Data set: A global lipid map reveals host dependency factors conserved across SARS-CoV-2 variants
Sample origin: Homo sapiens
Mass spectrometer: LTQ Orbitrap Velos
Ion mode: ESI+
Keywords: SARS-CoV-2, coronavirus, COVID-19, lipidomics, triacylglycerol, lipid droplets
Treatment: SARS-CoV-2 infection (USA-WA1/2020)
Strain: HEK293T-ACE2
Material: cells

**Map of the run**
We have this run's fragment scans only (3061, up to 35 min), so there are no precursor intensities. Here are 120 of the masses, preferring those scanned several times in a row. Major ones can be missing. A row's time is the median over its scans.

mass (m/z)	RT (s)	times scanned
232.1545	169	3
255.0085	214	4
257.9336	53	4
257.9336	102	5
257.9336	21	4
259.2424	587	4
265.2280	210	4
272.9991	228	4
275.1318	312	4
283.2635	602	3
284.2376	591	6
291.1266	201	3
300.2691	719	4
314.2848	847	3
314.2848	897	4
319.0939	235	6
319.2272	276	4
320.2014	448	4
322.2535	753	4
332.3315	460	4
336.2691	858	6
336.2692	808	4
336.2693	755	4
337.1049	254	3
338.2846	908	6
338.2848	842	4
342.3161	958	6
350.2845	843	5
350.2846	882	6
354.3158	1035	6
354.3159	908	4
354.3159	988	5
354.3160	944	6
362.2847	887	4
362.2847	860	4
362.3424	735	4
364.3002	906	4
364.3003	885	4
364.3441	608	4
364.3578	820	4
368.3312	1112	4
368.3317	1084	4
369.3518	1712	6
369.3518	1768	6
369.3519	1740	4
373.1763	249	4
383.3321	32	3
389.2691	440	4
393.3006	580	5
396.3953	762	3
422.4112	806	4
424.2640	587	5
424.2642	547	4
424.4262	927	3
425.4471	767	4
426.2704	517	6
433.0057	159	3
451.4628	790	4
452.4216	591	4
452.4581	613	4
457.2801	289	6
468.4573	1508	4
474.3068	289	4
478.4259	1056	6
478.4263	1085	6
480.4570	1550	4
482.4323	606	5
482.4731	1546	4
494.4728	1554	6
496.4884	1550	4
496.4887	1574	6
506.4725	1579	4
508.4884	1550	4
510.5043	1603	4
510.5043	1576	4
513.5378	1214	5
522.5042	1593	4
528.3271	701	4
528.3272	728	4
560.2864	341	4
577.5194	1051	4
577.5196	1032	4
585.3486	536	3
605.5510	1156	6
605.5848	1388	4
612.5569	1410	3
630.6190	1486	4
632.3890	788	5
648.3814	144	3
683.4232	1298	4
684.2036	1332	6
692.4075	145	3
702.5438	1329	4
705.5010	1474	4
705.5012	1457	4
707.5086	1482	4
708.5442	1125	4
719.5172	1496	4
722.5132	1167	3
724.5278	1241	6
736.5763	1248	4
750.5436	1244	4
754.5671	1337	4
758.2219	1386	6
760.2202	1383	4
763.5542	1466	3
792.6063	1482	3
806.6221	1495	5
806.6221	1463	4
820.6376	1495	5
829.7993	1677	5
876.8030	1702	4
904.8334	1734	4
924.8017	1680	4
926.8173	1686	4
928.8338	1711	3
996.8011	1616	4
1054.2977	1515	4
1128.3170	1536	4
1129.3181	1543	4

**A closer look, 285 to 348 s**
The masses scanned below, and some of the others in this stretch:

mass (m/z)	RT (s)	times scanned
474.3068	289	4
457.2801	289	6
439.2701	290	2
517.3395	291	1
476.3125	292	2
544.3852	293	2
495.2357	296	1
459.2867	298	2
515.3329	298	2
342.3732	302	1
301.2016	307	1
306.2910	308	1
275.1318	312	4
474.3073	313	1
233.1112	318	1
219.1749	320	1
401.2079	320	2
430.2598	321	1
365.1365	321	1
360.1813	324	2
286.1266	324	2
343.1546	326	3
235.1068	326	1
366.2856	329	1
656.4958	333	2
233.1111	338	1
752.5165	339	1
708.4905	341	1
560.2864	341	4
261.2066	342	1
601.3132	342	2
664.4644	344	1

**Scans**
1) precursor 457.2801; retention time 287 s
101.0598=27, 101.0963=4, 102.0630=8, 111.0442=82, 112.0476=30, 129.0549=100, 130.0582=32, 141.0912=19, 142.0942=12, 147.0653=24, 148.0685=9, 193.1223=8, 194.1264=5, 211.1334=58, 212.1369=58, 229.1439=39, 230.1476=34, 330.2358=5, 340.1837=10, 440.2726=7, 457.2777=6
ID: Best ion formula, uncertain: C24H41O8+.
Peaks: m/z 101.0598 C5H9O2+ | m/z 101.0963 C6H13O+ | m/z 111.0442 C6H7O2+ | m/z 129.0549 C6H9O3+ | m/z 141.0912 C8H13O2+ | m/z 147.0653 C6H11O4+ | m/z 193.1223 C12H17O2+ | m/z 211.1334 C12H19O3+ | m/z 229.1439 C12H21O4+ | m/z 457.2777 C24H41O8+ precursor

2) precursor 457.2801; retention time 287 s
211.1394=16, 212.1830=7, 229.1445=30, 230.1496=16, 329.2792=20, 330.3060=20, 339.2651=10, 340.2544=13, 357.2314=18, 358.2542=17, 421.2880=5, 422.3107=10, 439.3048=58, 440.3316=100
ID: Best ion formula, uncertain: C24H41O8+. This scan alone may not settle the call. Some main peaks are unassigned, so the spectrum may be mixed.

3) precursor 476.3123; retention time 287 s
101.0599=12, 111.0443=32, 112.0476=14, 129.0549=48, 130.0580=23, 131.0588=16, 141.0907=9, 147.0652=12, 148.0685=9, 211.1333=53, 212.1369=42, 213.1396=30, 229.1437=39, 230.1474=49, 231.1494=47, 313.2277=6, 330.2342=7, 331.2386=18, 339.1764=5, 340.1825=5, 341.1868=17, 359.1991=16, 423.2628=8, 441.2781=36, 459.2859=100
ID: Precursor loses NH3 to 459.2859. By mass alone: 129.0549 C6H9O3+, 111.0443 C6H7O2+, 101.0599 C5H9O2+.

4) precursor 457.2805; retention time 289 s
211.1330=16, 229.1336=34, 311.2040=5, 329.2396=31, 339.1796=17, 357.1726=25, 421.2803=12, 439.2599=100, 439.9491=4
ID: Best ion formula, uncertain: C24H41O8+. This scan alone may not settle the call. Some main peaks are unassigned, so the spectrum may be mixed.

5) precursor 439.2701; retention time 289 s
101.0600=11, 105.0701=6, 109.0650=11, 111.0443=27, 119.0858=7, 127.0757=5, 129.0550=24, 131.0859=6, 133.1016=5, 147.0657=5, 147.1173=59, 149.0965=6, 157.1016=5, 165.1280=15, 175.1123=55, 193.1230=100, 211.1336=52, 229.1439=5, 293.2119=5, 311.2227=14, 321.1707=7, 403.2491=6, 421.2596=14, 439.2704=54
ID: Composition C24H39O7+; not identified further.
Peaks: m/z 101.0600 C5H9O2+ | m/z 105.0701 C8H9+ | m/z 109.0650 C7H9O+ | m/z 111.0443 C6H7O2+ | m/z 119.0858 C9H11+ | m/z 127.0757 C7H11O2+ | m/z 129.0550 C6H9O3+ | m/z 131.0859 C10H11+ | m/z 133.1016 C10H13+ | m/z 147.0657 C6H11O4+ | m/z 147.1173 C11H15+ | m/z 149.0965 C10H13O+ | m/z 157.1016 C12H13+ | m/z 165.1280 C11H17O+ | m/z 175.1123 C12H15O+ | m/z 193.1230 C12H17O2+ | m/z 211.1336 C12H19O3+ | m/z 229.1439 C12H21O4+ | m/z 293.2119 C18H29O3+ | m/z 311.2227 C18H31O4+ | m/z 321.1707 C18H25O5+ | m/z 403.2491 C24H35O5+ | m/z 421.2596 C24H37O6+ | m/z 439.2704 C24H39O7+ precursor

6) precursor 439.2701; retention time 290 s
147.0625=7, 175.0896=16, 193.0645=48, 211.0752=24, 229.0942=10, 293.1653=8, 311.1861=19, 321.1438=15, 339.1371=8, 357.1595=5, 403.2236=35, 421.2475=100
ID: Composition C24H39O7+; not identified further. This scan alone may not settle the call. Some main peaks are unassigned, so the spectrum may be mixed.

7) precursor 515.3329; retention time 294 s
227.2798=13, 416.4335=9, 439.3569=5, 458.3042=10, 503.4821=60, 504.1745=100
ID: Composition C26H47N2O8+; not identified further. This ion alone may not settle the call. Some main peaks are unassigned, so the spectrum may be mixed.

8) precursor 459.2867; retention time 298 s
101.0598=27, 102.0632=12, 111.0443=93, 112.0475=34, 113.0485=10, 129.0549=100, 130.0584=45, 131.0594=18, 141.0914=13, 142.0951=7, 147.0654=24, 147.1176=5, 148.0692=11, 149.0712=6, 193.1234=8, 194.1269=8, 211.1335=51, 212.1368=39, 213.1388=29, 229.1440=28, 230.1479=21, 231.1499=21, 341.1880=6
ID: Best ion formula, uncertain: C24H41O8+. What was isolated is the M+2 isotope of that ion.

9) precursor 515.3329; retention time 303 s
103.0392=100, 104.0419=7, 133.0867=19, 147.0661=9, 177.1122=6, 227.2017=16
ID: Composition C26H47N2O8+; not identified further. This ion alone may not settle the call.
Peaks: m/z 103.0392 C4H7O3+ | m/z 133.0867 C6H13O3+ | m/z 147.0661 C6H11O4+ | m/z 177.1122 C8H17O4+ | m/z 227.2017 C14H27O2+

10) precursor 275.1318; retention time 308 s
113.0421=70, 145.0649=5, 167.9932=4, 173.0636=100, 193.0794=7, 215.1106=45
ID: Candidate ion formulas, none certain: C13H23O4S+ 0.61. Top candidate: [M+H]+ of C13H22O4S. Under C13H23O4S+: fragments: 215.1106 C11H19O2S+, 173.0636 C8H13O2S+, 145.0649 C10H9O+, 113.0421 C6H9S+. Precursor loses C2H4O2 to 215.1106.

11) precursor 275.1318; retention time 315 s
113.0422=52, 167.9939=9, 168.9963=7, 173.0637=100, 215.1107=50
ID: Candidate ion formulas, none certain: C13H23O4S+ 0.48. Precursor loses C2H4O2 to 215.1107.

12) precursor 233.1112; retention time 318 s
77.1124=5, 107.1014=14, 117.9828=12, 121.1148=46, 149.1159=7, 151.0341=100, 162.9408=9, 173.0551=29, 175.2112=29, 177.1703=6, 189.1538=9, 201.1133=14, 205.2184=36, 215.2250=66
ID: Composition C13H17N2S+; not identified further. This scan alone may not settle the call. Some main peaks are unassigned, so the spectrum may be mixed.

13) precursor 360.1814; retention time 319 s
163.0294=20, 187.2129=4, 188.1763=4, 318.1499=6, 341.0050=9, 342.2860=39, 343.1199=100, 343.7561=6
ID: Best ion formula, uncertain: C20H26NO5+. This scan alone may not settle the call. Some main peaks are unassigned, so the spectrum may be mixed.

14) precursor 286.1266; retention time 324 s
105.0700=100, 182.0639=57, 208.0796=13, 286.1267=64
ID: C17H20NOS+; most likely C17H19NOS as [M+H]+. No structure assigned.
Peaks: m/z 105.0700 C8H9+ | m/z 182.0639 C9H12NOS+ | m/z 208.0796 C11H14NOS+ | m/z 286.1267 C17H20NOS+ precursor

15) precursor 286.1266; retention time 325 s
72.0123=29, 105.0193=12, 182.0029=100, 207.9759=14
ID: Composition C17H20NOS+; not identified further. This scan alone may not settle the call. Some main peaks are unassigned, so the spectrum may be mixed.

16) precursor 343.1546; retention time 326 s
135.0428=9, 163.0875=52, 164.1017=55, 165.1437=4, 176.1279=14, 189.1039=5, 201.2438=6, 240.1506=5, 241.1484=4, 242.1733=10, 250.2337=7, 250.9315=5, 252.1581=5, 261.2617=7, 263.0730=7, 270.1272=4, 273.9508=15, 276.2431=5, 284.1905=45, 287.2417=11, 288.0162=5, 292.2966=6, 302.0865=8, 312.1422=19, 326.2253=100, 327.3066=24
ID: Best ion formula, uncertain: C20H23O5+. This scan alone may not settle the call. Some main peaks are unassigned, so the spectrum may be mixed.

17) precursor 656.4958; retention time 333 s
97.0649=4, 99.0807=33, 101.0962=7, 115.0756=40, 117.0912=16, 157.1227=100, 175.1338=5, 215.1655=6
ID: C33H70NO11+; most likely C33H66O11 as [M+NH4]+. No structure assigned.
Chance of each structure for C33H66O11 [M+NH4]+: C=CCOCC(C)OCC(C)OCC(C)OCC(C)OCC(C)OCC(C)OCC(C)OCC(C)OCC(C)OCC(C)O (in silico): 0.09 | C=CCOC(C)COC(C)COC(C)COC(C)COC(C)COC(C)COC(C)COC(C)COC(C)COC(C)CO (in silico): 0.06 | C=CCOCCCOCCCOCCCOCCCOCCCOCCCOCCCOCCCOCCCOCC(C)O: 0.05 | CCC(C)(C)C(=O)OCC(C)OCC(C)OCC(C)OCC(C)OCC(C)OCC(C)OCC(C)OCC(C)OCC(C)O: 0.03 | not listed: 0.77
Peaks: m/z 97.0649 C6H9O+ | m/z 99.0807 C6H11O+ | m/z 101.0962 C6H13O+ | m/z 115.0756 C6H11O2+ | m/z 117.0912 C6H13O2+ | m/z 157.1227 C9H17O2+ | m/z 175.1338 C9H19O3+ | m/z 215.1655 C12H23O3+

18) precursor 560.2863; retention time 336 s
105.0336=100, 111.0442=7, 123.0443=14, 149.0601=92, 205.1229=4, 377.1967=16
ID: C30H42NO9+; most likely C30H38O9 as [M+NH4]+. No structure assigned.
Peaks: m/z 105.0336 C7H5O+ | m/z 111.0442 C6H7O2+ | m/z 123.0443 C7H7O2+ | m/z 149.0601 C9H9O2+ | m/z 205.1229 C13H17O2+ | m/z 377.1967 C21H29O6+

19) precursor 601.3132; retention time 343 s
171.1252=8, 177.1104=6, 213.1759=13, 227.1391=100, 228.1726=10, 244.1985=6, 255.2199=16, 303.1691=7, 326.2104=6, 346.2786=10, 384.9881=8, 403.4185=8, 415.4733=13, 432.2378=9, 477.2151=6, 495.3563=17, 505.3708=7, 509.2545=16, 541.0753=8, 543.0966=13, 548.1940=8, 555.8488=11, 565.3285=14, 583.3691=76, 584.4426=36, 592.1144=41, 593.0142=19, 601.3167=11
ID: Best ion formula, uncertain: C32H45N2O9+. This ion alone may not settle the call. Some main peaks are unassigned, so the spectrum may be mixed.

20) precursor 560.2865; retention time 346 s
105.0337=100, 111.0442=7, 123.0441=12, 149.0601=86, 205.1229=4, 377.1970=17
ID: C30H42NO9+; most likely C30H38O9 as [M+NH4]+. No structure assigned.
Peaks: m/z 105.0337 C7H5O+ | m/z 111.0442 C6H7O2+ | m/z 123.0441 C7H7O2+ | m/z 149.0601 C9H9O2+ | m/z 205.1229 C13H17O2+ | m/z 377.1970 C21H29O6+

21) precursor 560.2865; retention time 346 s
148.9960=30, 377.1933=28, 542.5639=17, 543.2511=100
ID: Best ion formula, uncertain: C30H42NO9+. This scan alone may not settle the call.

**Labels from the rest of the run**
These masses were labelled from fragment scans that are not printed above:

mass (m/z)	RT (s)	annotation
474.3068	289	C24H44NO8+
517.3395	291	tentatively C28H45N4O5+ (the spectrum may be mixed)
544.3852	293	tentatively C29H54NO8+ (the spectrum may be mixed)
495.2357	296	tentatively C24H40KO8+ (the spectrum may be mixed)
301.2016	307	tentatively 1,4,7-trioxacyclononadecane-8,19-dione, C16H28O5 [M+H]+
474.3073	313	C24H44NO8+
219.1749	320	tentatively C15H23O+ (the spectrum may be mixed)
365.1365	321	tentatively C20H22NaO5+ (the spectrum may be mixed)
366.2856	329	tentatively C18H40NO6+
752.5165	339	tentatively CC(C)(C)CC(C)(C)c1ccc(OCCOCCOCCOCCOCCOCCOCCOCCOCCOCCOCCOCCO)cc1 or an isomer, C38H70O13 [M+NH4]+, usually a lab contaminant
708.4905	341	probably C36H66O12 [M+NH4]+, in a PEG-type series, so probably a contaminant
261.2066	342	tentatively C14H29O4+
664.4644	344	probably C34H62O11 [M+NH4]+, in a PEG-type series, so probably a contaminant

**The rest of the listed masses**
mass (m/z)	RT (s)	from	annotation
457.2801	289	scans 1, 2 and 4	tentatively C24H41O8+
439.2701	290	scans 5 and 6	C24H39O7+
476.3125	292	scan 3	not assigned
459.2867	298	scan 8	perhaps an isotope peak of C24H41O8+
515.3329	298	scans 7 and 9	probably C26H47N2O8+ (the spectrum may be mixed)
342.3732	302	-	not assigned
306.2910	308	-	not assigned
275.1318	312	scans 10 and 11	not assigned
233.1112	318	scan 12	probably C13H17N2S+ (the spectrum may be mixed)
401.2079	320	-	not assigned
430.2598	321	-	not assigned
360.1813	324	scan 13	tentatively C20H26NO5+ (the spectrum may be mixed)
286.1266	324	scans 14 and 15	probably C17H19NOS [M+H]+
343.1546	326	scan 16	tentatively C20H23O5+ (the spectrum may be mixed)
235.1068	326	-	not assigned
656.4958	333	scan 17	probably C33H66O11 [M+NH4]+
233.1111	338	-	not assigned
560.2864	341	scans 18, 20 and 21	probably C30H38O9 [M+NH4]+
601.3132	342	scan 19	tentatively C32H45N2O9+ (the spectrum may be mixed)